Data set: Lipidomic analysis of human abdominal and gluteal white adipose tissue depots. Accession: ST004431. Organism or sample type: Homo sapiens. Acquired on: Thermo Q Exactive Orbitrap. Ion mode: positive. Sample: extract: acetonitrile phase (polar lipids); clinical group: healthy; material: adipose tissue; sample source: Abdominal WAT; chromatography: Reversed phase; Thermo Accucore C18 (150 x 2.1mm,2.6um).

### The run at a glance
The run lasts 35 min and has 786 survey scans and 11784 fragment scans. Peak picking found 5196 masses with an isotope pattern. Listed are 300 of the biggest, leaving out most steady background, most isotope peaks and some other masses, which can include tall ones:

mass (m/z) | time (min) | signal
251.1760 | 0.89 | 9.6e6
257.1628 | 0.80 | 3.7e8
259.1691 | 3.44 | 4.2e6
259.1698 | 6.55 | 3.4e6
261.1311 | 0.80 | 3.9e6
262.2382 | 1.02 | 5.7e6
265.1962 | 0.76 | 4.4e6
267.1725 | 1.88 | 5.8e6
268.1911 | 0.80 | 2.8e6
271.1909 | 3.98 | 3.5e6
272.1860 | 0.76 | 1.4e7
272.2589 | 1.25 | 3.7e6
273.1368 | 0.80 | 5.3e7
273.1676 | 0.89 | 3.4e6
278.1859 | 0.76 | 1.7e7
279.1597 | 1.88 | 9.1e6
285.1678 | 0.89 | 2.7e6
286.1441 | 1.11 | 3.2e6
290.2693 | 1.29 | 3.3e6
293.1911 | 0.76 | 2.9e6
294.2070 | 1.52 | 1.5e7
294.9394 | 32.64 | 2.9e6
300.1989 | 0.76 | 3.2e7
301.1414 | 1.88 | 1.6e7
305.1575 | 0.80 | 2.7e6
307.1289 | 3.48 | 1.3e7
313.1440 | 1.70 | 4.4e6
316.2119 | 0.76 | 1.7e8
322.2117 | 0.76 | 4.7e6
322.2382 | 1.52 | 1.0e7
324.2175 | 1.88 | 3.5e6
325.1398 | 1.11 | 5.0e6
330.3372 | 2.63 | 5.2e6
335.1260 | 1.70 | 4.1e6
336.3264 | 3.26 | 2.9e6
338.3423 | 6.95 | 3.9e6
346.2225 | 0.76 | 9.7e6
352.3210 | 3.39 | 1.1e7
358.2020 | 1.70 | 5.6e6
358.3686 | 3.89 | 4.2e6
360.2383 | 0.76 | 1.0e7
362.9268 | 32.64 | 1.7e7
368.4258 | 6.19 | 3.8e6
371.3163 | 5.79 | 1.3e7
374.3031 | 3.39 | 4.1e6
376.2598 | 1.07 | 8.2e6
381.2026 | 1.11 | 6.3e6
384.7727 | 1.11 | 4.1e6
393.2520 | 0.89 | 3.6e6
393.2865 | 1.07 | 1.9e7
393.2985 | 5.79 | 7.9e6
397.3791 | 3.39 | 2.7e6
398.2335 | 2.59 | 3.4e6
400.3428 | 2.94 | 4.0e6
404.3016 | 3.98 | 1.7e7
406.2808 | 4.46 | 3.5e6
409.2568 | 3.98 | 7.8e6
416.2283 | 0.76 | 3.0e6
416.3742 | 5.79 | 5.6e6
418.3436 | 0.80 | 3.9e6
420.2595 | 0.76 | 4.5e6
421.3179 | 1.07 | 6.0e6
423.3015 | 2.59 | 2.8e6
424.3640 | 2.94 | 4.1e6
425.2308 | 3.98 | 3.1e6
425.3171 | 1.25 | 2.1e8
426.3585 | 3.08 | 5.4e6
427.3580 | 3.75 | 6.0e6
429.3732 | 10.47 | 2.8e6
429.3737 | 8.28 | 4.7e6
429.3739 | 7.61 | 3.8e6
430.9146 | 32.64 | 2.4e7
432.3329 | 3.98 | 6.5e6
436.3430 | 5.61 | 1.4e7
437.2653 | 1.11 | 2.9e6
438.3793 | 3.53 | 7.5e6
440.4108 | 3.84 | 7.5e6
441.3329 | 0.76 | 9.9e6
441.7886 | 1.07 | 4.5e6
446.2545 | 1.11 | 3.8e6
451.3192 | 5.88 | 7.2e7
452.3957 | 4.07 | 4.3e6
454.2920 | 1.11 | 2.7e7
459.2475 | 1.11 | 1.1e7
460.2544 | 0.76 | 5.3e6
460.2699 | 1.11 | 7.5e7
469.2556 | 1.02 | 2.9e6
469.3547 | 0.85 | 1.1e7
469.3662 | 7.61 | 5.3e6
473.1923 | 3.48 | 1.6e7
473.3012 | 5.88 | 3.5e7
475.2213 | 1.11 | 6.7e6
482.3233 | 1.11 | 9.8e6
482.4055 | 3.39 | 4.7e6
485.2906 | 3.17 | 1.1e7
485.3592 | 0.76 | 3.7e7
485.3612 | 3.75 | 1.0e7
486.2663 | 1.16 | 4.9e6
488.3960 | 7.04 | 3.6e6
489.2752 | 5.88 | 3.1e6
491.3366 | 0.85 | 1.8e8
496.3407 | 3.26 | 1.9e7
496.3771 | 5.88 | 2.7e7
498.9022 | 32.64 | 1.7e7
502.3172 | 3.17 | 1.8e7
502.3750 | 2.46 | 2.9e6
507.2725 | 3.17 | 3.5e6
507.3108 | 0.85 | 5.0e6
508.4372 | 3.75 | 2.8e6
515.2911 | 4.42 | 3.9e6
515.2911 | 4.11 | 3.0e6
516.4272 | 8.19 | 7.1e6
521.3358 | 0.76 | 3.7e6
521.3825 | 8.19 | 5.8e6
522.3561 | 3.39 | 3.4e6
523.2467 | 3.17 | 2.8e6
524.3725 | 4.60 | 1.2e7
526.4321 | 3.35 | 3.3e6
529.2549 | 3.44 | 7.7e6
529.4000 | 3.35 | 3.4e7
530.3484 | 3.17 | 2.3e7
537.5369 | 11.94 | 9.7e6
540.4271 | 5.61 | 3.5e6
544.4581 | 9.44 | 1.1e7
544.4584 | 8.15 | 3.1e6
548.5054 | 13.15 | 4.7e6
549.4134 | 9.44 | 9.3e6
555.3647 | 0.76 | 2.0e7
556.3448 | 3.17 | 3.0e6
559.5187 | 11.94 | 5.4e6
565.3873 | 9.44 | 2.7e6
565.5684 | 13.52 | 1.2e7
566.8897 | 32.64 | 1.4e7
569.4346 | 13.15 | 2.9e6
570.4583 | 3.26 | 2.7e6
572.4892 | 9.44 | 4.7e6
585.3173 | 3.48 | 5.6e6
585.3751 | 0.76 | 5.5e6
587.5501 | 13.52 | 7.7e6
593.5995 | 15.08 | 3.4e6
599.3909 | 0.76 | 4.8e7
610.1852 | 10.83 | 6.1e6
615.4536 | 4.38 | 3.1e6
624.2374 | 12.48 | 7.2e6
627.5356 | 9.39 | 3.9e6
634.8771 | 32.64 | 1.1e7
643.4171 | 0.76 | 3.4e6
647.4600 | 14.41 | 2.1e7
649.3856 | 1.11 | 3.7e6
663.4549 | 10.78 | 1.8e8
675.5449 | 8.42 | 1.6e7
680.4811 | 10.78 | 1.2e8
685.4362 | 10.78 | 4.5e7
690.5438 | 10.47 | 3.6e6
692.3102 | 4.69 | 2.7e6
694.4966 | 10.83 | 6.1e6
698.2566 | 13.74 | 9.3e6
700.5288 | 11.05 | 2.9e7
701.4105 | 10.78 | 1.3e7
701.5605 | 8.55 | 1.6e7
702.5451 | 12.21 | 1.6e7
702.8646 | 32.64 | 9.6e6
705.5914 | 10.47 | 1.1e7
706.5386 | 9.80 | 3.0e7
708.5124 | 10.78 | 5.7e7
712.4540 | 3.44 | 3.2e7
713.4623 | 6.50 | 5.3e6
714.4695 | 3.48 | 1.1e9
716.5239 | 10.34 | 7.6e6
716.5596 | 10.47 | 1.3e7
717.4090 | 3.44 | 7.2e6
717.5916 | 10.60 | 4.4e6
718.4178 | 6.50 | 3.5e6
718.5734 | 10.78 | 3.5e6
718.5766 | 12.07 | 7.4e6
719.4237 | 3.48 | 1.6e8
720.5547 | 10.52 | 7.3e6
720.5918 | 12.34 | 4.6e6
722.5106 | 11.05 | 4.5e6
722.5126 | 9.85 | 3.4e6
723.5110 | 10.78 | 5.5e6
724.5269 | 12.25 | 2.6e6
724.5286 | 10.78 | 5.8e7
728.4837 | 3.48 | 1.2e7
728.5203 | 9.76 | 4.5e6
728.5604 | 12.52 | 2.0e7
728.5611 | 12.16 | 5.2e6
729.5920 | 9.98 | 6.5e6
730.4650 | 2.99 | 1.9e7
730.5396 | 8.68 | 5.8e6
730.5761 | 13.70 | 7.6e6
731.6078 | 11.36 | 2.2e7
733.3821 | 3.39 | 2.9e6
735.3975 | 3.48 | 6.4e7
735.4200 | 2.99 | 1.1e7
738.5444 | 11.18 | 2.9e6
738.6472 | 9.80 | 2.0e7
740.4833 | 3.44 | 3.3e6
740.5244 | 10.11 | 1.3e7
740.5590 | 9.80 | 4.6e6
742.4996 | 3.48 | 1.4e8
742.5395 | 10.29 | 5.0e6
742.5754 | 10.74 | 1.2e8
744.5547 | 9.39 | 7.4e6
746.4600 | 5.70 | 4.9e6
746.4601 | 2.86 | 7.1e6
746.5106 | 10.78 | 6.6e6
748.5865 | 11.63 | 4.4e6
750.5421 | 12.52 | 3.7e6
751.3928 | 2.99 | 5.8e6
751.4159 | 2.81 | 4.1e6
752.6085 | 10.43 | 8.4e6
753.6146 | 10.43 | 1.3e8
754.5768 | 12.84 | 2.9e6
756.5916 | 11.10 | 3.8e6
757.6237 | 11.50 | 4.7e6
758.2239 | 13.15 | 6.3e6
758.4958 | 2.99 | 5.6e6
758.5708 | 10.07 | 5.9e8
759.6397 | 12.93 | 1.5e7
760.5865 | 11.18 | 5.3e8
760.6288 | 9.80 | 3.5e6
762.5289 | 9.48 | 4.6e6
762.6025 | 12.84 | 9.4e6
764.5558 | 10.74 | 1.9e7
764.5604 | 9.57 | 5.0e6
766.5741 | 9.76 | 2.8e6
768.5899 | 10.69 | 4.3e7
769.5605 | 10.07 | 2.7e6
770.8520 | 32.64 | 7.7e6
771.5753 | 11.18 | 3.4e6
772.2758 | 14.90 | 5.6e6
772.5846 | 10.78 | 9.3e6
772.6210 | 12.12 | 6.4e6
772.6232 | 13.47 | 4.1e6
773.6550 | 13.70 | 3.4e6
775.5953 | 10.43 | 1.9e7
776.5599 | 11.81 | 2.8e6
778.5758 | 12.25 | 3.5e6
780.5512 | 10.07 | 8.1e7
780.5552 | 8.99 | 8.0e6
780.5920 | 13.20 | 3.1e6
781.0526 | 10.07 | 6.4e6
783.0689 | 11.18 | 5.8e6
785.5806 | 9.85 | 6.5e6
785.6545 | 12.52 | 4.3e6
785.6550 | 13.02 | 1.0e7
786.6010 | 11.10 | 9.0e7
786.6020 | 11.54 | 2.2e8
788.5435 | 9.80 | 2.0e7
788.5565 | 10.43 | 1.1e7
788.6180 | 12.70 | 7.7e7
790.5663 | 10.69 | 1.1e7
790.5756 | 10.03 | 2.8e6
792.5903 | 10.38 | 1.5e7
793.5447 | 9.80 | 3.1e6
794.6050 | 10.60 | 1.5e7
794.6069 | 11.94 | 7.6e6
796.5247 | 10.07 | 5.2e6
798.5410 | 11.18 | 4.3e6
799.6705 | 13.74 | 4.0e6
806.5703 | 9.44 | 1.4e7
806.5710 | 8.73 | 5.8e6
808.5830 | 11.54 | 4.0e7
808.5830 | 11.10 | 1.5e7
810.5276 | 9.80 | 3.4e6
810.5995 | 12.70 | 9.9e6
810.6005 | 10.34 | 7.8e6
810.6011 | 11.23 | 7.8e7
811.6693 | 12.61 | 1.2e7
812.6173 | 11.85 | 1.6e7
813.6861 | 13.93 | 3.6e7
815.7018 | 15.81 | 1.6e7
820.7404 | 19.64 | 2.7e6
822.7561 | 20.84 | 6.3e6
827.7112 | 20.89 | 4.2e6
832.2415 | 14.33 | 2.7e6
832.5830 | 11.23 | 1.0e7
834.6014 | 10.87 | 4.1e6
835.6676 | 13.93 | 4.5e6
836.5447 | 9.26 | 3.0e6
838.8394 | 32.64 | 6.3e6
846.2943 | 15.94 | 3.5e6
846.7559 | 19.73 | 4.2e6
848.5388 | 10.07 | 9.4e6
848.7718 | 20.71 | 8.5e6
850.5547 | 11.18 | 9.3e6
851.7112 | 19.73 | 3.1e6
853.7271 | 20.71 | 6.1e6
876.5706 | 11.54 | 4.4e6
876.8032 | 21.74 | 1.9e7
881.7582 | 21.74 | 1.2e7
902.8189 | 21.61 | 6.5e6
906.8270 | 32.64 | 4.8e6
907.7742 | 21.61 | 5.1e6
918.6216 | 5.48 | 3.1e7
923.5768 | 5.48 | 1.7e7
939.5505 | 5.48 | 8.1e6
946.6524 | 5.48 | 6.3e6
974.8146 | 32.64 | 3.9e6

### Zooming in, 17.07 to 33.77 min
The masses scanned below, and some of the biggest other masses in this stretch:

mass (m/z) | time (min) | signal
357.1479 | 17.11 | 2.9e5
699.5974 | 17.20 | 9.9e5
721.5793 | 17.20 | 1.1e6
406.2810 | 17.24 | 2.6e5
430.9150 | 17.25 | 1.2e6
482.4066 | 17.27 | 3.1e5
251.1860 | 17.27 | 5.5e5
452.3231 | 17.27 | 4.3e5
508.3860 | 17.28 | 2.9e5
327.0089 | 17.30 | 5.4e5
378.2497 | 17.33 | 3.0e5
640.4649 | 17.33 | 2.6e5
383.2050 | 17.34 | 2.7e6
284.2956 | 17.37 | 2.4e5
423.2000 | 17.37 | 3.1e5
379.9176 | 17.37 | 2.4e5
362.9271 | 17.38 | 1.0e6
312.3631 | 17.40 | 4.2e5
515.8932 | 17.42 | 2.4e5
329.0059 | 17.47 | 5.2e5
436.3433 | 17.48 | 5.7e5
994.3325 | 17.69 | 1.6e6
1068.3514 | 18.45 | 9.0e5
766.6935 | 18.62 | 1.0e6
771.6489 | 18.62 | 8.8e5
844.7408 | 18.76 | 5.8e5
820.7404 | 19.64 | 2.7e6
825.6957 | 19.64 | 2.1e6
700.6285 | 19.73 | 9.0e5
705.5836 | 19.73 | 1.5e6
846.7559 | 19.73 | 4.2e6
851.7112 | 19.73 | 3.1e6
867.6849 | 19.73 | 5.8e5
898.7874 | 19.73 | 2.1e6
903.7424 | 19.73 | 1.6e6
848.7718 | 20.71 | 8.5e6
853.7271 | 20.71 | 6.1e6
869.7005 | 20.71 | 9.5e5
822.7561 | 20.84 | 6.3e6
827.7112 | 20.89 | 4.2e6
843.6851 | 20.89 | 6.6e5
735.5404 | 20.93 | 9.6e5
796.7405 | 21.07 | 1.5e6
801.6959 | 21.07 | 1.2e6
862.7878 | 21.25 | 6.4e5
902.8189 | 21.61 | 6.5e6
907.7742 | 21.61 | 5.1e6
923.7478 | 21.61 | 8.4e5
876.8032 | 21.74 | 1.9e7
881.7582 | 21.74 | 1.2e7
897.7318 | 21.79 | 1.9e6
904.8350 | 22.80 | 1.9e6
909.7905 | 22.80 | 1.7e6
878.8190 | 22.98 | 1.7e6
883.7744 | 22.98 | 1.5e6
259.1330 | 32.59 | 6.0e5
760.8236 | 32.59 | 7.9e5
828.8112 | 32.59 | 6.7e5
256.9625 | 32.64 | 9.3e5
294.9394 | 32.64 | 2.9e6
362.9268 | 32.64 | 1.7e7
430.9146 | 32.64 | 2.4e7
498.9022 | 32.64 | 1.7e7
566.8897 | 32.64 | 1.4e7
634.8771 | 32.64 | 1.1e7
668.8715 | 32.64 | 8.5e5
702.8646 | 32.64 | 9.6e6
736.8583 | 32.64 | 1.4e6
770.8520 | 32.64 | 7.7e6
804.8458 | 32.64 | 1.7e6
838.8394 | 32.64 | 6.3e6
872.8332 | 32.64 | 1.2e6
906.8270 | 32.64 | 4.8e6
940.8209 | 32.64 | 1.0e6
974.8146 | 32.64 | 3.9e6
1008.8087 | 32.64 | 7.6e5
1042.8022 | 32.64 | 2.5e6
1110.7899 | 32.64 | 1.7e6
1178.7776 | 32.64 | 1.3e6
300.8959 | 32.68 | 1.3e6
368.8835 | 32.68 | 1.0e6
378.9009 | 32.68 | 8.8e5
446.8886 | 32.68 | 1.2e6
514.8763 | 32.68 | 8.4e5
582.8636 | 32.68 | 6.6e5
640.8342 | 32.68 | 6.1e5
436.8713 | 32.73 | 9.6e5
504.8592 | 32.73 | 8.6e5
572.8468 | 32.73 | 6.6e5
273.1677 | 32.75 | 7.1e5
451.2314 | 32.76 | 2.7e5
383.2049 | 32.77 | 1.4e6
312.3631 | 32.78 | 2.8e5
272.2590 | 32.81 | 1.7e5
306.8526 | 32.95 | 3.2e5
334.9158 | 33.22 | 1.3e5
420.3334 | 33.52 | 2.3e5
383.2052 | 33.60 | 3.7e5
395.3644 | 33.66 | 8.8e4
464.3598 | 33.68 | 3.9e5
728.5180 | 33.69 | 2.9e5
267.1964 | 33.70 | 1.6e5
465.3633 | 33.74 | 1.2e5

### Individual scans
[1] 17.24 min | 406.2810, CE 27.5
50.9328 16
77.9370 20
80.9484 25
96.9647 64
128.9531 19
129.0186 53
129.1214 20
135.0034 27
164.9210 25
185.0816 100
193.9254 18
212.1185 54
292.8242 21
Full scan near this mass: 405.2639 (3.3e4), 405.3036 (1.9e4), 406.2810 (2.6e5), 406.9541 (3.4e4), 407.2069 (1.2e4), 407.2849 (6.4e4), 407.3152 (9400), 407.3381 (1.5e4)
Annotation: Ion C20H40NO7+, likely [M+NH4]+ of C20H36O7; structure open. Some main peaks are unassigned, so the spectrum may be mixed.

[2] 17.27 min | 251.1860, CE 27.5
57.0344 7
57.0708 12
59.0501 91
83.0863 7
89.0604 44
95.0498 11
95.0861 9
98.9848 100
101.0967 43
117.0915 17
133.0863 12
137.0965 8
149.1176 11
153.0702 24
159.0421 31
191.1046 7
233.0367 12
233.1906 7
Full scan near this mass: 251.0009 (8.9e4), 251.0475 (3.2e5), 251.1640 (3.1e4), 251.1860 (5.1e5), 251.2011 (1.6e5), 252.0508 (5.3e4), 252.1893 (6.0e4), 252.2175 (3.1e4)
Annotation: Ion C12H27O5+, likely [M+H]+ of C12H26O5; structure open. Estimated probability 0.95. Class: Organooxygen compounds. The spectrum may be mixed.
Fragment ions: 57.0344 C3H5O+ | 57.0708 C4H9+ | 59.0501 C3H7O+ | 83.0863 C6H11+ | 89.0604 C4H9O2+ | 95.0498 C6H7O+ | 95.0861 C7H11+ | 101.0967 C6H13O+ | 117.0915 C6H13O2+ | 133.0863 C6H13O3+ | 137.0965 C9H13O+ | 149.1176 C7H17O3+
Candidates for C12H26O5 [M+H]+, with the chance of each: Tetrapropylene glycol, CC(O)COC(C)COC(C)COC(C)CO: 0.31 | 1-[2-[2-(2-hydroxypropoxy)propoxy]propoxy]propan-2-ol, CC(O)COCC(C)OCC(C)OCC(C)O: 0.06 | 3-[3-[3-(3-hydroxypropoxy)propoxy]propoxy]propan-1-ol, OCCCOCCCOCCCOCCCO: 0.05 | CC(O)COC(C)COCC(C)OCC(C)O: 0.03 | none of these: 0.55

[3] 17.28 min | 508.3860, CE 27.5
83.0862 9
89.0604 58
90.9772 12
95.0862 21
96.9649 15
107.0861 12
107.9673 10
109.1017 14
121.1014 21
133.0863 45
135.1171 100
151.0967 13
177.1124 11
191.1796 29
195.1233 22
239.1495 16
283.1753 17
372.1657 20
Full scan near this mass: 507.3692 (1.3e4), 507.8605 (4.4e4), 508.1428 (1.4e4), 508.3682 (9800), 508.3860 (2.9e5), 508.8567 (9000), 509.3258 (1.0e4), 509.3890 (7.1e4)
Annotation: Ion C26H54NO8+, likely [M+NH4]+ of C26H50O8; structure open. Estimated probability 0.75.
Fragment ions: 83.0862 C6H11+ | 89.0604 C4H9O2+ | 95.0862 C7H11+ | 107.0861 C8H11+ | 109.1017 C8H13+ | 121.1014 C9H13+ | 133.0863 C6H13O3+ | 135.1171 C10H15+ | 151.0967 C6H15O4+ | 177.1124 C8H17O4+ | 191.1796 C14H23+ | 195.1233 C8H19O5+ | 239.1495 C10H23O6+ | 283.1753 C12H27O7+

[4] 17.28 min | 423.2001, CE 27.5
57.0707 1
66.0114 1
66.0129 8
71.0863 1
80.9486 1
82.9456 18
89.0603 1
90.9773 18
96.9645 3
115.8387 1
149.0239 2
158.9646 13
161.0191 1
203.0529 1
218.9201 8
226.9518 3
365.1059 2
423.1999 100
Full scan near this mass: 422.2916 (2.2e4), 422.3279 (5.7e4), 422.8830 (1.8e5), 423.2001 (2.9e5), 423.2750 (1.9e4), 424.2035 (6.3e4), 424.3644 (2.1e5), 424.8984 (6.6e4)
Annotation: The ion is C20H32NaO8+. Another ion of the same compound would help confirm this.

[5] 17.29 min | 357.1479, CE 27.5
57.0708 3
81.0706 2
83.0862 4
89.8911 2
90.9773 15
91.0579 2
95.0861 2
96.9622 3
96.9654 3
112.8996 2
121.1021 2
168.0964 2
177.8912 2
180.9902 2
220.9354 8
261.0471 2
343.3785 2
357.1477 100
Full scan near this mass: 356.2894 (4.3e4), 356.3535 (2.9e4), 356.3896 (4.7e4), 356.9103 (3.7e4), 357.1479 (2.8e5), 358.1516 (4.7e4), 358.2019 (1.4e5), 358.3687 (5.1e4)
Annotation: The ion is C24H21O3+. Possibly formed in the source.

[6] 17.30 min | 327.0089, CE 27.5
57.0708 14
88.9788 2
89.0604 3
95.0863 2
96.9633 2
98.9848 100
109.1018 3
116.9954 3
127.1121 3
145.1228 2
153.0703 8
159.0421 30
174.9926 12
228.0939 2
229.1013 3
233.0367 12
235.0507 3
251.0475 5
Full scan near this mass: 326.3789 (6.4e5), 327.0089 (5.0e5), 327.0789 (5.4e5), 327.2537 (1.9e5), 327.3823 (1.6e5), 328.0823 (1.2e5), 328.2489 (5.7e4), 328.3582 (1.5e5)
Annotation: Ion formula probably C9H19Cl3O4P+. The spectrum may be mixed.

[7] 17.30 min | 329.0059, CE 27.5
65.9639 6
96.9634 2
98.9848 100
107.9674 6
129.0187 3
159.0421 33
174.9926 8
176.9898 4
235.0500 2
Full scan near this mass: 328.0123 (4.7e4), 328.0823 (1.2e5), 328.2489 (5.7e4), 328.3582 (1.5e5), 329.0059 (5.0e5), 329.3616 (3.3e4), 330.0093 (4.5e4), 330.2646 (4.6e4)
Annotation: Ion formula probably C9H19Cl3O4P+. What was isolated is the M+2 isotope of that ion.

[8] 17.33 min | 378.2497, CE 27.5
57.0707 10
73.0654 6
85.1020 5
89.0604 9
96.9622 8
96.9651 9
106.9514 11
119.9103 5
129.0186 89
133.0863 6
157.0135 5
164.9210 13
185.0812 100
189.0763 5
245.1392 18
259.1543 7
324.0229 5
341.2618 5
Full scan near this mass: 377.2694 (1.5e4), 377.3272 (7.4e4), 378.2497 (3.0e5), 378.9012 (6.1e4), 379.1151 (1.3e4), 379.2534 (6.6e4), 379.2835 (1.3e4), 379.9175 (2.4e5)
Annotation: Likely Tributyl citrate, CCCCOC(=O)CC(O)(CC(=O)OCCCC)C(=O)OCCCC (C18H32O7, [M+NH4]+). Estimated probability 0.70. Class: Carboxylic acids and derivatives.
Fragment ions: 57.0707 C4H9+ (*CCCC) | 73.0654 C4H9O+ (*OCCCC) | 85.1020 C6H13+ | 89.0604 C4H9O2+ | 129.0186 C5H5O4+ | 133.0863 C6H13O3+ | 157.0135 C6H5O5+ | 185.0812 C9H13O4+ | 189.0763 C8H13O5+ | 245.1392 C12H21O5+ (*C(O)(CC(=O)OCCCC)C(=O)OCCCC) | 259.1543 C13H23O5+
Candidates for C18H32O7 [M+NH4]+, with the chance of each: Tributyl citrate, CCCCOC(=O)CC(O)(CC(=O)OCCCC)C(=O)OCCCC: 0.70 | tris(2-methylpropyl) 2-hydroxypropane-1,2,3-tricarboxylate, CC(C)COC(=O)CC(O)(CC(=O)OCC(C)C)C(=O)OCC(C)C: 0.05 | dibutyl 2-(1-butylperoxyethenyl)-2-hydroxybutanedioate, C=C(OOCCCC)C(O)(CC(=O)OCCCC)C(=O)OCCCC: 0.03 | none of these: 0.22

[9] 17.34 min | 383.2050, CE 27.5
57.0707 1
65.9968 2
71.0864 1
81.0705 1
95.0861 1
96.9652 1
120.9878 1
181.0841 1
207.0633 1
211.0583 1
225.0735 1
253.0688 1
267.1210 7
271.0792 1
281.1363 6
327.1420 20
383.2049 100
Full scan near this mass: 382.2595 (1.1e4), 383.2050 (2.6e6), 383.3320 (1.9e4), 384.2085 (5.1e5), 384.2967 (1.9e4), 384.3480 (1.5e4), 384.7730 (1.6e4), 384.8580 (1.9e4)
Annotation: Likely Tributyl citrate, CCCCOC(=O)CC(O)(CC(=O)OCCCC)C(=O)OCCCC (C18H32O7, [M+Na]+). Estimated probability 0.89. Class: Carboxylic acids and derivatives.
Fragment ions: 71.0864 C5H11+ | 207.0633 C9H12NaO4+ | 253.0688 C10H14NaO6+ | 267.1210 C12H20NaO5+ | 271.0792 C10H16NaO7+ | 281.1363 C13H22NaO5+ | 327.1420 C14H24NaO7+ (loss of C4H8) | 383.2049 C18H32NaO7+ (precursor)
Candidates for C18H32O7 [M+Na]+, with the chance of each: Tributyl citrate, CCCCOC(=O)CC(O)(CC(=O)OCCCC)C(=O)OCCCC: 0.89 | tris(2-methylpropyl) 2-hydroxypropane-1,2,3-tricarboxylate, CC(C)COC(=O)CC(O)(CC(=O)OCC(C)C)C(=O)OCC(C)C: 0.06 | none of these: 0.05

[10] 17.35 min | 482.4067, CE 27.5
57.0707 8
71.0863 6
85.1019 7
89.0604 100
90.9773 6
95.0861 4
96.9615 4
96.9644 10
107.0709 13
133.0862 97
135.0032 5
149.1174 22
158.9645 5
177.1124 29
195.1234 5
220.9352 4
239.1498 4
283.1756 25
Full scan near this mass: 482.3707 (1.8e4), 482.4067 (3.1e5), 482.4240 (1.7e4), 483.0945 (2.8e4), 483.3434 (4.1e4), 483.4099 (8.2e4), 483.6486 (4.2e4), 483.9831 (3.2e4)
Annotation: Ion C25H56NO7+, likely [M+NH4]+ of C25H52O7; structure open. Estimated probability 0.88. Class: Organooxygen compounds.
Fragment ions: 57.0707 C4H9+ | 71.0863 C5H11+ | 85.1019 C6H13+ | 107.0709 C4H11O3+ | 149.1174 C7H17O3+ | 195.1234 C8H19O5+ | 239.1498 C10H23O6+ | 283.1756 C12H27O7+
Candidates for C25H52O7 [M+NH4]+, with the chance of each: CCCCCCCCCCCCCOCCOCCOCCOCCOCCOCCO: 0.24 | CCCCCCCCCCCC(C)OCCOCCOCCOCCOCCOCCO (in silico): 0.08 | none of these: 0.68

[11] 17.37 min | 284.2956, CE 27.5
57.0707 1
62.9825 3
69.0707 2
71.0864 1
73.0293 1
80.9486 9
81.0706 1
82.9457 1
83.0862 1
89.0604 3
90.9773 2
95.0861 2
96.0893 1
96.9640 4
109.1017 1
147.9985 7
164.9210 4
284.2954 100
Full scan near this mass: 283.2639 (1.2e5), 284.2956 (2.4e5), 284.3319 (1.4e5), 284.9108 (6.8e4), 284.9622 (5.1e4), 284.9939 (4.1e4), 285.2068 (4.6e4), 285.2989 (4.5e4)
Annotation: Ion formula probably C18H38NO+. This spectrum alone may not be enough to confirm it. The spectrum may be mixed.

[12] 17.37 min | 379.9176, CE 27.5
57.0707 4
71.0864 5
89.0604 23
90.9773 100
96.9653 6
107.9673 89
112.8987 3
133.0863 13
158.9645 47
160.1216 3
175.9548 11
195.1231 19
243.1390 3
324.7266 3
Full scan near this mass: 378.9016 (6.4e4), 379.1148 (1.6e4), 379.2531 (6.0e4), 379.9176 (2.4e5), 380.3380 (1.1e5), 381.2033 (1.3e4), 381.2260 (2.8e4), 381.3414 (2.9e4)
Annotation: Likely salt cluster ion: C4H4NO11Na6+. Estimated probability 0.87.

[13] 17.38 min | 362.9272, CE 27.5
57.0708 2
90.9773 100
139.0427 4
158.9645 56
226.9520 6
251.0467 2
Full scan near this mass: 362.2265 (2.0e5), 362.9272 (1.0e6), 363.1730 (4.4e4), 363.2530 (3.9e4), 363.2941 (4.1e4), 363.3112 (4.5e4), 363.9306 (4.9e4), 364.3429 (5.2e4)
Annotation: Reads as salt cluster ion. Estimated probability 0.94.

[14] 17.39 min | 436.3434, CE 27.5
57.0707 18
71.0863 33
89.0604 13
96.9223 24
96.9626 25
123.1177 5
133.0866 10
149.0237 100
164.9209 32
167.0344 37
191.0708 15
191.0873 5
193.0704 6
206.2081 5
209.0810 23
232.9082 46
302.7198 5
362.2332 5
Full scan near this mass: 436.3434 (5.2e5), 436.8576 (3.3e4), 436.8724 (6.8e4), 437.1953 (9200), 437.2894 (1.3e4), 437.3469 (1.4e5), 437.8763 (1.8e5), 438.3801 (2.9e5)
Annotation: [M+NH4]+ of C26H42O4; a weak lead is Diisononyl phthalate, CC(C)CCCCCCOC(=O)c1ccccc1C(=O)OCCCCCCC(C)C or something close to it. Estimated probability 0.66. Class: Benzene and substituted derivatives.
Fragment ions: 57.0707 C4H9+ | 71.0863 C5H11+ | 123.1177 C9H15+ | 149.0237 C8H5O3+ | 167.0344 C8H7O4+ | 191.0708 C11H11O3+ | 209.0810 C11H13O4+
Candidates for C26H42O4 [M+NH4]+, with the chance of each: Diisononyl phthalate, CC(C)CCCCCCOC(=O)c1ccccc1C(=O)OCCCCCCC(C)C: 0.26 | 3-O-pentadecyl 1-O-propyl benzene-1,3-dicarboxylate, CCCCCCCCCCCCCCCOC(=O)c1cccc(C(=O)OCCC)c1: 0.03 | Dinonyl phthalate, CCCCCCCCCOC(=O)c1ccccc1C(=O)OCCCCCCCCC: 0.03 | Octyl decyl phthalate, CCCCCCCCCCOC(=O)c1ccccc1C(=O)OCCCCCCCC: 0.03 | none of these: 0.65

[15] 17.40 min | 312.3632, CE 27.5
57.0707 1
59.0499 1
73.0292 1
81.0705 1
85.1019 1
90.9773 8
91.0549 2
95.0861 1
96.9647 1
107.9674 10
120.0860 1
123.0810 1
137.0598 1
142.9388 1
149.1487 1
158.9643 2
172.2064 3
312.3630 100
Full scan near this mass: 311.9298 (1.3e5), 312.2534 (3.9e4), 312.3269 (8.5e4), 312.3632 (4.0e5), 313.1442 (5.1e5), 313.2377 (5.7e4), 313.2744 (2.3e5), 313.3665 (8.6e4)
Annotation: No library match. Formula: undetermined. By mass alone: 172.2064 C11H26N+, 95.0861 C7H11+, 91.0549 C7H7+, 85.1019 C6H13+, 81.0705 C6H9+. Possible markers: 91.0549 (benzyl or tropylium).

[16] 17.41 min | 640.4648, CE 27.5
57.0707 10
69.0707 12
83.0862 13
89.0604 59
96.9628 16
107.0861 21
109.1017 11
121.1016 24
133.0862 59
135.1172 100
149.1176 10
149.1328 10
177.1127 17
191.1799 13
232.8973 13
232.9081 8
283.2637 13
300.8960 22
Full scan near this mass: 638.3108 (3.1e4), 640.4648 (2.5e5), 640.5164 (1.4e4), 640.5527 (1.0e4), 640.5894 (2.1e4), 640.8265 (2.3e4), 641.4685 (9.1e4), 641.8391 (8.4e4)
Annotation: Ion formula probably C32H66NO11+. This spectrum alone may not be enough to confirm it. Estimated probability 0.79.
Fragment ions: 57.0707 C4H9+ | 69.0707 C5H9+ | 83.0862 C6H11+ | 89.0604 C4H9O2+ | 107.0861 C8H11+ | 109.1017 C8H13+ | 121.1016 C9H13+ | 133.0862 C6H13O3+ | 135.1172 C10H15+ | 149.1176 C7H17O3+ | 149.1328 C11H17+ | 177.1127 C8H17O4+ | 191.1799 C14H23+ | 283.2637 C18H35O2+

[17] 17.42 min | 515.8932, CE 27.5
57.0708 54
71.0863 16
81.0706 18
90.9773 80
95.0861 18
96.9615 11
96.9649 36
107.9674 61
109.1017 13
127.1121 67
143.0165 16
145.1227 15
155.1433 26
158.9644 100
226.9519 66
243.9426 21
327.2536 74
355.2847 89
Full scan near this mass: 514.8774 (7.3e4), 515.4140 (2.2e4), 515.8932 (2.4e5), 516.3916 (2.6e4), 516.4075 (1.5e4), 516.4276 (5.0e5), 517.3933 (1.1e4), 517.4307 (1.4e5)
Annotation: Likely salt cluster ion: C6H6NO15Na8+. Estimated probability 0.73.

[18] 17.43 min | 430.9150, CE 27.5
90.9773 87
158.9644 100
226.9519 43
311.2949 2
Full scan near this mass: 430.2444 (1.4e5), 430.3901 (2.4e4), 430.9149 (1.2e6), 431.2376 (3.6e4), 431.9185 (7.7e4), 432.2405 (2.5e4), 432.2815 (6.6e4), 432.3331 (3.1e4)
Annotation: Reads as salt cluster ion. Estimated probability 0.84.

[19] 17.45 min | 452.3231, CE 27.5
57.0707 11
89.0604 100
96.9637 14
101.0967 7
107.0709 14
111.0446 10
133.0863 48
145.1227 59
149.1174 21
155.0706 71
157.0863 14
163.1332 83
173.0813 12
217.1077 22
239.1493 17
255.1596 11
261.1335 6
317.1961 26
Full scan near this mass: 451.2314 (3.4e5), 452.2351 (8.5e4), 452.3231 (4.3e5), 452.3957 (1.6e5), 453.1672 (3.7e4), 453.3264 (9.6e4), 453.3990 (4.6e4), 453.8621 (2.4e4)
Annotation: Likely Bis[2-(2-butoxyethoxy)ethyl] hexandioate, CCCCOCCOCCOC(=O)CCCCC(=O)OCCOCCOCCCC (C22H42O8, [M+NH4]+). Estimated probability 0.72.
Fragment ions: 57.0707 C4H9+ (*CCCC) | 89.0604 C4H9O2+ | 101.0967 C6H13O+ (*CCOCCCC) | 107.0709 C4H11O3+ | 111.0446 C6H7O2+ | 133.0863 C6H13O3+ | 145.1227 C8H17O2+ (*CCOCCOCCCC) | 149.1174 C7H17O3+ | 155.0706 C8H11O3+ | 157.0863 C8H13O3+ | 163.1332 C8H19O3+ (*OCCOCCOCCCC) | 173.0813 C8H13O4+ | 217.1077 C10H17O5+ | 239.1493 C10H23O6+
Candidates for C22H42O8 [M+NH4]+, with the chance of each: Bis[2-(2-butoxyethoxy)ethyl] hexandioate, CCCCOCCOCCOC(=O)CCCCC(=O)OCCOCCOCCCC: 0.72 | none of these: 0.28

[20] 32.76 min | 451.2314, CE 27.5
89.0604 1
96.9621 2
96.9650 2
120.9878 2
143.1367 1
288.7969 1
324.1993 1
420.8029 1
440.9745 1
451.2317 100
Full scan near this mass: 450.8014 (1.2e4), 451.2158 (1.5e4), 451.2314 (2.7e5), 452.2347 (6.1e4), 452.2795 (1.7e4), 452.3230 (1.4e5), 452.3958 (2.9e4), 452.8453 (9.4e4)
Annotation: Ion formula probably C22H36NaO8+. Another ion of the same compound would help confirm this.

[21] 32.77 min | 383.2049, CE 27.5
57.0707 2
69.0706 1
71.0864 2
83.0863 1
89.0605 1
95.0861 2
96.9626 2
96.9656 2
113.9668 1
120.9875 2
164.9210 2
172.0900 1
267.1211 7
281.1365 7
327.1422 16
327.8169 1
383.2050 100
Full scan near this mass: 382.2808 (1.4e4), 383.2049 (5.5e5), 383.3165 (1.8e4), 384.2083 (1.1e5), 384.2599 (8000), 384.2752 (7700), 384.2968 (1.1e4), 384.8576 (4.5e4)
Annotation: Likely Tributyl citrate, CCCCOC(=O)CC(O)(CC(=O)OCCCC)C(=O)OCCCC (C18H32O7, [M+Na]+). Estimated probability 0.85. Class: Carboxylic acids and derivatives.
Fragment ions: 57.0707 C4H9+ (*CCCC) | 69.0706 C5H9+ | 71.0864 C5H11+ | 83.0863 C6H11+ | 89.0605 C4H9O2+ | 95.0861 C7H11+ | 267.1211 C12H20NaO5+ | 281.1365 C13H22NaO5+ | 327.1422 C14H24NaO7+ (loss of C4H8) | 383.2050 C18H32NaO7+ (precursor)
Candidates for C18H32O7 [M+Na]+, with the chance of each: Tributyl citrate, CCCCOC(=O)CC(O)(CC(=O)OCCCC)C(=O)OCCCC: 0.85 | tris(2-methylpropyl) 2-hydroxypropane-1,2,3-tricarboxylate, CC(C)COC(=O)CC(O)(CC(=O)OCC(C)C)C(=O)OCC(C)C: 0.06 | none of these: 0.09

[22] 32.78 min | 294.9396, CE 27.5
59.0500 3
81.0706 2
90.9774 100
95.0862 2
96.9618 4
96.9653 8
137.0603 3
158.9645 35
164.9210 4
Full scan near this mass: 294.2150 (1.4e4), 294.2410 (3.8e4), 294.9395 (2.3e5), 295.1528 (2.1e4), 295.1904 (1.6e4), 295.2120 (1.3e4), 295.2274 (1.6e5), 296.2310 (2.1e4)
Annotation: Reads as salt cluster ion. Estimated probability 0.80. The spectrum may be mixed.

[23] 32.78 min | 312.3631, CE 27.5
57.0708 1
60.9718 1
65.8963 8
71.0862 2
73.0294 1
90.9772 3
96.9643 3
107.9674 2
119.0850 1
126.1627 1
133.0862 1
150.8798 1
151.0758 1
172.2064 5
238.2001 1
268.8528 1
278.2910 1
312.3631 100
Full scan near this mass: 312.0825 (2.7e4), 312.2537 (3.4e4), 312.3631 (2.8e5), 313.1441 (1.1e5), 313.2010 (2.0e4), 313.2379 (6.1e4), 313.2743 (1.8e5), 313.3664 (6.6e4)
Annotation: Ion formula probably C21H46N+. This scan alone may not settle the call.

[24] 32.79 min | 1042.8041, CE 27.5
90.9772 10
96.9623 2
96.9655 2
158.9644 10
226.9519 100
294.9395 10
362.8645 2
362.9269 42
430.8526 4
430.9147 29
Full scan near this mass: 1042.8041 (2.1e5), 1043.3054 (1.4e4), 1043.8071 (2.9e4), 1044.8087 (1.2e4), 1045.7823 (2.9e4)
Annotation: Reads as salt cluster ion. Estimated probability 0.90.

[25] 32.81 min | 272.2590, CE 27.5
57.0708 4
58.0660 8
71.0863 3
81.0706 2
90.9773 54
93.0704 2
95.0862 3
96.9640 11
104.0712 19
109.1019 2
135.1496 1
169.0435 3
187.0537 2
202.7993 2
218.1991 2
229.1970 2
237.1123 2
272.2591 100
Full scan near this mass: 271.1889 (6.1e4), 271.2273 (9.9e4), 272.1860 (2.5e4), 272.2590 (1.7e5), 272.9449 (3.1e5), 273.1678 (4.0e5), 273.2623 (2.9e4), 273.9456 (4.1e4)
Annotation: Ion formula probably C16H34NO2+. This spectrum alone may not be enough to confirm it.

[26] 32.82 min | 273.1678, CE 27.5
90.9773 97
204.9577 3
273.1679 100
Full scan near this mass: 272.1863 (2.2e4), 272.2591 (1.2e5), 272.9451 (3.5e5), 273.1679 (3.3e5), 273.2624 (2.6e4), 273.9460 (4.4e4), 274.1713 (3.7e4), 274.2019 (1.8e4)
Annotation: The ion is C12H26NaO5+. Another ion of the same compound would help confirm this. The spectrum may be mixed.

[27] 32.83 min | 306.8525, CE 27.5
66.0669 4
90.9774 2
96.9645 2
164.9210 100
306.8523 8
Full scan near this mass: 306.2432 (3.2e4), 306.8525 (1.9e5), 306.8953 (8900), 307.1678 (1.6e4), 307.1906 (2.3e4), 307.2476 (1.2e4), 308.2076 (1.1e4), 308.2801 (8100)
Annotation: Reads as inorganic or metal-containing ion. Estimated probability 0.65.

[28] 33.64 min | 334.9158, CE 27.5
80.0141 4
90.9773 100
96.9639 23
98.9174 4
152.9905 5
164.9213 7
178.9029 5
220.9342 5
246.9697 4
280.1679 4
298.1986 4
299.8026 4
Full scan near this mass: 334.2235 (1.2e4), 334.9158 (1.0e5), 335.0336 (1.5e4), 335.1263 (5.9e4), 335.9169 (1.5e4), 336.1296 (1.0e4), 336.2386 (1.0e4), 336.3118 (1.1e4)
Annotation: Reads as inorganic or metal-containing ion. Estimated probability 0.80. The spectrum may be mixed.

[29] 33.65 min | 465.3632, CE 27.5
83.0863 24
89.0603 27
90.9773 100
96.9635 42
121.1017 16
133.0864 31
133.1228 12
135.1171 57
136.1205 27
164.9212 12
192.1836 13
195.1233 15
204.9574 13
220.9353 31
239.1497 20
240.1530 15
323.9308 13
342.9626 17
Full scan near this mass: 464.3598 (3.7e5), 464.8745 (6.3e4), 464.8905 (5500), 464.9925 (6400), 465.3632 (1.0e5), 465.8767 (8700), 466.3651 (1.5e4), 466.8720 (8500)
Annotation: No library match. Formula: undetermined. By mass alone: 135.1171 C10H15+, 133.1228 C7H17O2+, 133.0864 C6H13O3+, 121.1017 C9H13+, 89.0603 C4H9O2+. Possible markers: 133.0864 (polyethylene glycol unit), 89.0603 (polyethylene glycol unit).

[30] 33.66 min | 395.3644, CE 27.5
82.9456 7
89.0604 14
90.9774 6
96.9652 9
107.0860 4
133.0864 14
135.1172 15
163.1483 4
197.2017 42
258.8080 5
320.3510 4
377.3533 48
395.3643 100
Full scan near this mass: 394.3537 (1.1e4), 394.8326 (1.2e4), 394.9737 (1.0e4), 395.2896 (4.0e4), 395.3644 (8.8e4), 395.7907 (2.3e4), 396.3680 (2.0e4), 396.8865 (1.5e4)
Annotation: Ion formula probably C24H47N2O2+. Estimated probability 0.59. The spectrum may be mixed.
Fragment ions: 107.0860 C8H11+ | 135.1172 C10H15+ | 163.1483 C12H19+ | 197.2017 C12H25N2+ | 377.3533 C24H45N2O+ (loss of H2O) | 395.3643 C24H47N2O2+ (precursor)

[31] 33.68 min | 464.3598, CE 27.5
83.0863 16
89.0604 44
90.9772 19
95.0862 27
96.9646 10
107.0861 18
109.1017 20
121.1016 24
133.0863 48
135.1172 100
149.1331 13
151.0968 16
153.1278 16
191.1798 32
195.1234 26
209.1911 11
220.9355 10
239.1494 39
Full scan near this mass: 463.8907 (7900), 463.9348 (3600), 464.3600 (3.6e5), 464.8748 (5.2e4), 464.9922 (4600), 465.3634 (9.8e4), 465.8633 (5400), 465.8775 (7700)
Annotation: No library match. Tentative formulas, best first: C24H50NO7+ 0.68. Top candidate: [M+NH4]+ of C24H46O7. If C24H50NO7+: fragments: 239.1494 C10H23O6+, 209.1911 C14H25O+, 195.1234 C8H19O5+, 191.1798 C14H23+, 153.1278 C10H17O+, 151.0968 C6H15O4+, 149.1331 C11H17+, 135.1172 C10H15+, 121.1016 C9H13+, 109.1017 C8H13+, 107.0861 C8H11+, 95.0862 C7H11+, 83.0863 C6H11+.

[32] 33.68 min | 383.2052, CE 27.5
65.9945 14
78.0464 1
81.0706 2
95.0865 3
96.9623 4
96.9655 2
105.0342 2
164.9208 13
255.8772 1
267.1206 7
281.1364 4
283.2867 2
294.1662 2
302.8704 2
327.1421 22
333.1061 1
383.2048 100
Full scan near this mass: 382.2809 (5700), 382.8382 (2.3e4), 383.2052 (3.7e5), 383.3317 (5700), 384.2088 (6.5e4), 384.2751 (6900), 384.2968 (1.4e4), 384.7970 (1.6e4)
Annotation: [M+Na]+ of C18H32O7; best candidate, uncertain: Tributyl citrate, CCCCOC(=O)CC(O)(CC(=O)OCCCC)C(=O)OCCCC. Estimated probability 0.67.
Fragment ions: 81.0706 C6H9+ | 95.0865 C7H11+ | 105.0342 C7H5O+ | 267.1206 C12H20NaO5+ | 281.1364 C13H22NaO5+ | 327.1421 C14H24NaO7+ (loss of C4H8) | 383.2048 C18H32NaO7+ (precursor)
Candidates for C18H32O7 [M+Na]+, with the chance of each: Tributyl citrate, CCCCOC(=O)CC(O)(CC(=O)OCCCC)C(=O)OCCCC: 0.67 | none of these: 0.33

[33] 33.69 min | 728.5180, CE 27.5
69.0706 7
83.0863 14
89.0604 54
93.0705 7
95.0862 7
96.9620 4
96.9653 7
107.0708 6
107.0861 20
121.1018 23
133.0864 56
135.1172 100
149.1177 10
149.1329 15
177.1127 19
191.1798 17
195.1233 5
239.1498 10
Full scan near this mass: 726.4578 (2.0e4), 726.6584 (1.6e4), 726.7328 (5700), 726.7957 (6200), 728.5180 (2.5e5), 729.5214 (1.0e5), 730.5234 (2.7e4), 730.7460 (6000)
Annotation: Ion formula probably C36H74NO13+. This spectrum alone may not be enough to confirm it. Estimated probability 0.81.
Fragment ions: 69.0706 C5H9+ | 83.0863 C6H11+ | 89.0604 C4H9O2+ | 93.0705 C7H9+ | 95.0862 C7H11+ | 107.0708 C4H11O3+ | 107.0861 C8H11+ | 121.1018 C9H13+ | 133.0864 C6H13O3+ | 135.1172 C10H15+ | 149.1177 C7H17O3+ | 149.1329 C11H17+ | 177.1127 C8H17O4+ | 191.1798 C14H23+ | 195.1233 C8H19O5+ | 239.1498 C10H23O6+
Candidates for C36H70O13 [M+NH4]+, with the chance of each: CCCCCCCCCC(=O)OCCOCCOCCOCCOCCOCCOCCOCCOCCOCCOC(=O)CCCCC: 0.12 | CCCCC(CC)C(=O)OCCOCCOCCOCCOCCOCCOCCOCCOCCOCCOC(=O)C(CC)CCCC: 0.08 | CCCCCCCC(=O)OCCOCCOCCOCCOCCOCCOCCOCCOCCOCCOC(=O)C(CC)CCCC: 0.04 | none of these: 0.76

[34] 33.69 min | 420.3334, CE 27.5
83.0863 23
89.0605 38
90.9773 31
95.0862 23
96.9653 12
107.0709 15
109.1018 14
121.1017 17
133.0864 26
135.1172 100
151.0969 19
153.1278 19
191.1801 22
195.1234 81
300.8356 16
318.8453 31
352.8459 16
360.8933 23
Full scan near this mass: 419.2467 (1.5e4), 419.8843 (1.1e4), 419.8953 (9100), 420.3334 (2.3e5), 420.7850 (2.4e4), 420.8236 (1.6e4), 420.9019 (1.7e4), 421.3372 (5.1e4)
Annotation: Ion C22H46NO6+, likely [M+NH4]+ of C22H42O6; structure open. This scan alone may not settle the call. Estimated probability 0.85.
Fragment ions: 83.0863 C6H11+ | 95.0862 C7H11+ | 107.0709 C4H11O3+ | 109.1018 C8H13+ | 121.1017 C9H13+ | 135.1172 C10H15+ | 151.0969 C6H15O4+ | 153.1278 C10H17O+ | 191.1801 C14H23+ | 195.1234 C8H19O5+

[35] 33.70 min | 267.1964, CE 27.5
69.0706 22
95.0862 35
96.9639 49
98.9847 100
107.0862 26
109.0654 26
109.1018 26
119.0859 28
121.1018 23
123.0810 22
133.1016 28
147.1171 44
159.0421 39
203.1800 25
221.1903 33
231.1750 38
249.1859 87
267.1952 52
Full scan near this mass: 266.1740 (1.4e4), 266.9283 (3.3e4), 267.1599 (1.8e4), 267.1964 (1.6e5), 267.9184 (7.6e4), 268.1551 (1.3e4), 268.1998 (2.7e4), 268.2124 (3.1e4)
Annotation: The ion is C16H27O3+. Estimated probability 0.96.
Fragment ions: 69.0706 C5H9+ | 95.0862 C7H11+ | 107.0862 C8H11+ | 109.0654 C7H9O+ | 109.1018 C8H13+ | 119.0859 C9H11+ | 121.1018 C9H13+ | 123.0810 C8H11O+ | 133.1016 C10H13+ | 147.1171 C11H15+ | 203.1800 C15H23+ (loss of CH2O2 + H2O) | 221.1903 C15H25O+ (loss of CH2O2) | 231.1750 C16H23O+ (loss of 2 H2O) | 249.1859 C16H25O2+ (loss of H2O) | 267.1952 C16H27O3+ (precursor)

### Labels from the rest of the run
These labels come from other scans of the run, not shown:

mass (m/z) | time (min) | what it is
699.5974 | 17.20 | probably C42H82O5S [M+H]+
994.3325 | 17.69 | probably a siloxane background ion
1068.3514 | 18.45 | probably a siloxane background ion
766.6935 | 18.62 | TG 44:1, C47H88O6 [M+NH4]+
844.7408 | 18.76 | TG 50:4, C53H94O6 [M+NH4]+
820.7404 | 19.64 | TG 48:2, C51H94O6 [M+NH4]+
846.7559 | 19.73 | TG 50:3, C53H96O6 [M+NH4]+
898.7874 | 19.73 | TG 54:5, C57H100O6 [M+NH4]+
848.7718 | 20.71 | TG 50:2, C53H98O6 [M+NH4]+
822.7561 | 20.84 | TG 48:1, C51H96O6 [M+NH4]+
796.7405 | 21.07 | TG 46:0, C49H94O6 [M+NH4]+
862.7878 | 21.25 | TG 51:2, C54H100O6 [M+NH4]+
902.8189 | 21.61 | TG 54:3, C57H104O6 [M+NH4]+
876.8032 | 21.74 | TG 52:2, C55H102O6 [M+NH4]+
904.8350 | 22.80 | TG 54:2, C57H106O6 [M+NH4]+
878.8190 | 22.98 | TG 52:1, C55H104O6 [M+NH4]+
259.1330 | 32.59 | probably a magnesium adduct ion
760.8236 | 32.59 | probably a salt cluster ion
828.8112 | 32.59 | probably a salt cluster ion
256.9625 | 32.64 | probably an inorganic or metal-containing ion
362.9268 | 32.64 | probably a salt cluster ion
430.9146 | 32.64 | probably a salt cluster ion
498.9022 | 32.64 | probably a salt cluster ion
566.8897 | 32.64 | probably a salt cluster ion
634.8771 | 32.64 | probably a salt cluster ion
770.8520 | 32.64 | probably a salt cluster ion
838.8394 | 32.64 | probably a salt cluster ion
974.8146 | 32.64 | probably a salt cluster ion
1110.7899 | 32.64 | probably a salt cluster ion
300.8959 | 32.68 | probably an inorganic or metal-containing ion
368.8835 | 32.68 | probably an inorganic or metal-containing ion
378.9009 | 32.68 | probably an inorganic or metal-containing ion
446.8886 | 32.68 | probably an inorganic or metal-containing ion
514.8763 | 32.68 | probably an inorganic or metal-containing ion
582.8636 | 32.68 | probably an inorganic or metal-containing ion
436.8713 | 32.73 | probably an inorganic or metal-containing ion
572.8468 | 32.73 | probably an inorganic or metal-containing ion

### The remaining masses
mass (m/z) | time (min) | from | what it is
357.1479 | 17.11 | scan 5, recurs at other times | probably C24H21O3+ (perhaps background, or a peak's tail)
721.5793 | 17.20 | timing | probably [M+Na]+ of the molecule that gives 699.5974 (C42H82O5S)
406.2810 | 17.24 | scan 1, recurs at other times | probably C20H36O7 [M+NH4]+ (the spectrum may be mixed) (perhaps background, or a peak's tail)
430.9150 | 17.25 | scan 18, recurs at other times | probably a salt cluster ion (perhaps background, or a peak's tail)
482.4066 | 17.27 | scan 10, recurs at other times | probably C25H52O7 [M+NH4]+ (perhaps background, or a peak's tail)
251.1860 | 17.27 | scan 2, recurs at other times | probably C12H26O5 [M+H]+ (the spectrum may be mixed) (perhaps background, or a peak's tail)
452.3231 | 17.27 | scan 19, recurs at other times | likely Bis[2-(2-butoxyethoxy)ethyl] hexandioate, C22H42O8 [M+NH4]+, usually a lab contaminant (perhaps background, or a peak's tail)
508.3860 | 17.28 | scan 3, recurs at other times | probably C26H50O8 [M+NH4]+ (perhaps background, or a peak's tail)
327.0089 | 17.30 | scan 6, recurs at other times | tentatively C9H19Cl3O4P+ (the spectrum may be mixed) (perhaps background, or a peak's tail)
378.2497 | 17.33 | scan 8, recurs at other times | likely Tributyl citrate, C18H32O7 [M+NH4]+, usually a lab contaminant (perhaps background, or a peak's tail)
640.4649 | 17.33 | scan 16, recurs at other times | tentatively C32H66NO11+ (perhaps background, or a peak's tail)
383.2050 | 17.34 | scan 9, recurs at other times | likely Tributyl citrate, C18H32O7 [M+Na]+, usually a lab contaminant (perhaps background, or a peak's tail)
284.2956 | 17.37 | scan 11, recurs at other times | tentatively C18H38NO+ (the spectrum may be mixed) (perhaps background, or a peak's tail)
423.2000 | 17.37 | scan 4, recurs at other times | probably C20H32NaO8+ (perhaps background, or a peak's tail)
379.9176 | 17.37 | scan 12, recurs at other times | probably a salt cluster ion (perhaps background, or a peak's tail)
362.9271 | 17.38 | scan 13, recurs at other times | probably a salt cluster ion (perhaps background, or a peak's tail)
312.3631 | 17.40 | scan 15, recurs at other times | unknown (perhaps background, or a peak's tail)
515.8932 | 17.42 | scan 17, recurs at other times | probably a salt cluster ion (perhaps background, or a peak's tail)
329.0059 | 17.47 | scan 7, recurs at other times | perhaps an isotope peak of C9H19Cl3O4P+ (perhaps background, or a peak's tail)
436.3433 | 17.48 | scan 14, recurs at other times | tentatively Diisononyl phthalate or an isomer, C26H42O4 [M+NH4]+, usually a lab contaminant (perhaps background, or a peak's tail)
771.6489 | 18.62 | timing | probably [M+Na]+ of the molecule that gives 766.6935 (TG 44:1)
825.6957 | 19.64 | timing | probably [M+Na]+ of the molecule that gives 820.7404 (TG 48:2)
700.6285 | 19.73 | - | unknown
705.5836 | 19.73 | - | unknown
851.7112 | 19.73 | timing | probably [M+Na]+ of the molecule that gives 846.7559 (TG 50:3)
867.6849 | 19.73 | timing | probably [M+K]+ of the molecule that gives 846.7559 (TG 50:3)
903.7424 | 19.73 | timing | probably [M+Na]+ of the molecule that gives 898.7874 (TG 54:5)
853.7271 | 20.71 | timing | probably [M+Na]+ of the molecule that gives 848.7718 (TG 50:2)
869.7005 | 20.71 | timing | probably [M+K]+ of the molecule that gives 848.7718 (TG 50:2)
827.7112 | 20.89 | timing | probably [M+Na]+ of the molecule that gives 822.7561 (TG 48:1)
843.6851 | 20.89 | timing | probably [M+K]+ of the molecule that gives 822.7561 (TG 48:1)
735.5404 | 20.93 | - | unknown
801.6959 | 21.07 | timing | probably [M+Na]+ of the molecule that gives 796.7405 (TG 46:0)
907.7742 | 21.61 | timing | probably [M+Na]+ of the molecule that gives 902.8189 (TG 54:3)
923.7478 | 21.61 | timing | probably [M+K]+ of the molecule that gives 902.8189 (TG 54:3)
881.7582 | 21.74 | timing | probably [M+Na]+ of the molecule that gives 876.8032 (TG 52:2)
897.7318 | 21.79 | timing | probably [M+K]+ of the molecule that gives 876.8032 (TG 52:2)
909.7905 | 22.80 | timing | probably [M+Na]+ of the molecule that gives 904.8350 (TG 54:2)
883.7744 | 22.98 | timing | probably [M+Na]+ of the molecule that gives 878.8190 (TG 52:1)
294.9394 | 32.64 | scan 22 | probably a salt cluster ion
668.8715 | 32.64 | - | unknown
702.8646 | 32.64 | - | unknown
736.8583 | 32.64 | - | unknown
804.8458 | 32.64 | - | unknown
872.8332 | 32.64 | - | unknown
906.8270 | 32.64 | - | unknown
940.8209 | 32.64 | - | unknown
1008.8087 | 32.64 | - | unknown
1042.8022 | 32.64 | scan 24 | probably a salt cluster ion
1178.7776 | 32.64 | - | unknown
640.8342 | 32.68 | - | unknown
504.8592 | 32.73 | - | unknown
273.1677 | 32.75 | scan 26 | probably C12H26NaO5+ (the spectrum may be mixed)
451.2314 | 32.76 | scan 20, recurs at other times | tentatively C22H36NaO8+ (perhaps background, or a peak's tail)
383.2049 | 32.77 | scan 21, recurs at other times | likely Tributyl citrate, C18H32O7 [M+Na]+, usually a lab contaminant (perhaps background, or a peak's tail)
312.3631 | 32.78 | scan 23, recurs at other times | tentatively C21H46N+ (perhaps background, or a peak's tail)
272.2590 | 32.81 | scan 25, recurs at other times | tentatively C16H34NO2+ (perhaps background, or a peak's tail)
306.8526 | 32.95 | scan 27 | probably an inorganic or metal-containing ion
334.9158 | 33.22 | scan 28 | probably an inorganic or metal-containing ion
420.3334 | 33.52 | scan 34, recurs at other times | probably C22H42O6 [M+NH4]+ (perhaps background, or a peak's tail)
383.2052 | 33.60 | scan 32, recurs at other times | tentatively Tributyl citrate, C18H32O7 [M+Na]+, usually a lab contaminant (perhaps background, or a peak's tail)
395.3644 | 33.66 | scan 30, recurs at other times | tentatively C24H47N2O2+ (the spectrum may be mixed) (perhaps background, or a peak's tail)
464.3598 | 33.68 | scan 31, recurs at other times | unknown (perhaps background, or a peak's tail)
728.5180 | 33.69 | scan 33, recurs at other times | tentatively C36H74NO13+ (perhaps background, or a peak's tail)
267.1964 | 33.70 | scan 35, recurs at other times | C16H27O3+ (perhaps background, or a peak's tail)
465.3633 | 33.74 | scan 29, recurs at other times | unknown (perhaps background, or a peak's tail)

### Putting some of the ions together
- At 17.20 min, 2 masses probably come from one molecule, C42H82O5S: 699.5974 [M+H]+ and 721.5793 [M+Na]+.
- At 18.62 min, 2 masses probably come from one molecule, TG 44:1 (C47H88O6): 766.6935 [M+NH4]+ and 771.6489 [M+Na]+.
- At 19.64 min, 2 masses probably come from one molecule, TG 48:2 (C51H94O6): 820.7404 [M+NH4]+ and 825.6957 [M+Na]+.
- At 19.73 min, 3 masses probably come from one molecule, TG 50:3 (C53H96O6): 846.7559 [M+NH4]+, 851.7112 [M+Na]+ and 867.6849 [M+K]+.
- At 19.73 min, 2 masses probably come from one molecule, TG 54:5 (C57H100O6): 898.7874 [M+NH4]+ and 903.7424 [M+Na]+.
- At 20.71 min, 3 masses probably come from one molecule, TG 50:2 (C53H98O6): 848.7718 [M+NH4]+, 853.7271 [M+Na]+ and 869.7005 [M+K]+.
- At 20.84 min, 3 masses probably come from one molecule, TG 48:1 (C51H96O6): 822.7561 [M+NH4]+, 827.7112 [M+Na]+ and 843.6851 [M+K]+.
- At 21.07 min, 2 masses probably come from one molecule, TG 46:0 (C49H94O6): 796.7405 [M+NH4]+ and 801.6959 [M+Na]+.
- At 21.61 min, 3 masses probably come from one molecule, TG 54:3 (C57H104O6): 902.8189 [M+NH4]+, 907.7742 [M+Na]+ and 923.7478 [M+K]+.
- At 21.74 min, 3 masses probably come from one molecule, TG 52:2 (C55H102O6): 876.8032 [M+NH4]+, 881.7582 [M+Na]+ and 897.7318 [M+K]+.
- At 22.80 min, 2 masses probably come from one molecule, TG 54:2 (C57H106O6): 904.8350 [M+NH4]+ and 909.7905 [M+Na]+.
- At 22.98 min, 2 masses probably come from one molecule, TG 52:1 (C55H104O6): 878.8190 [M+NH4]+ and 883.7744 [M+Na]+.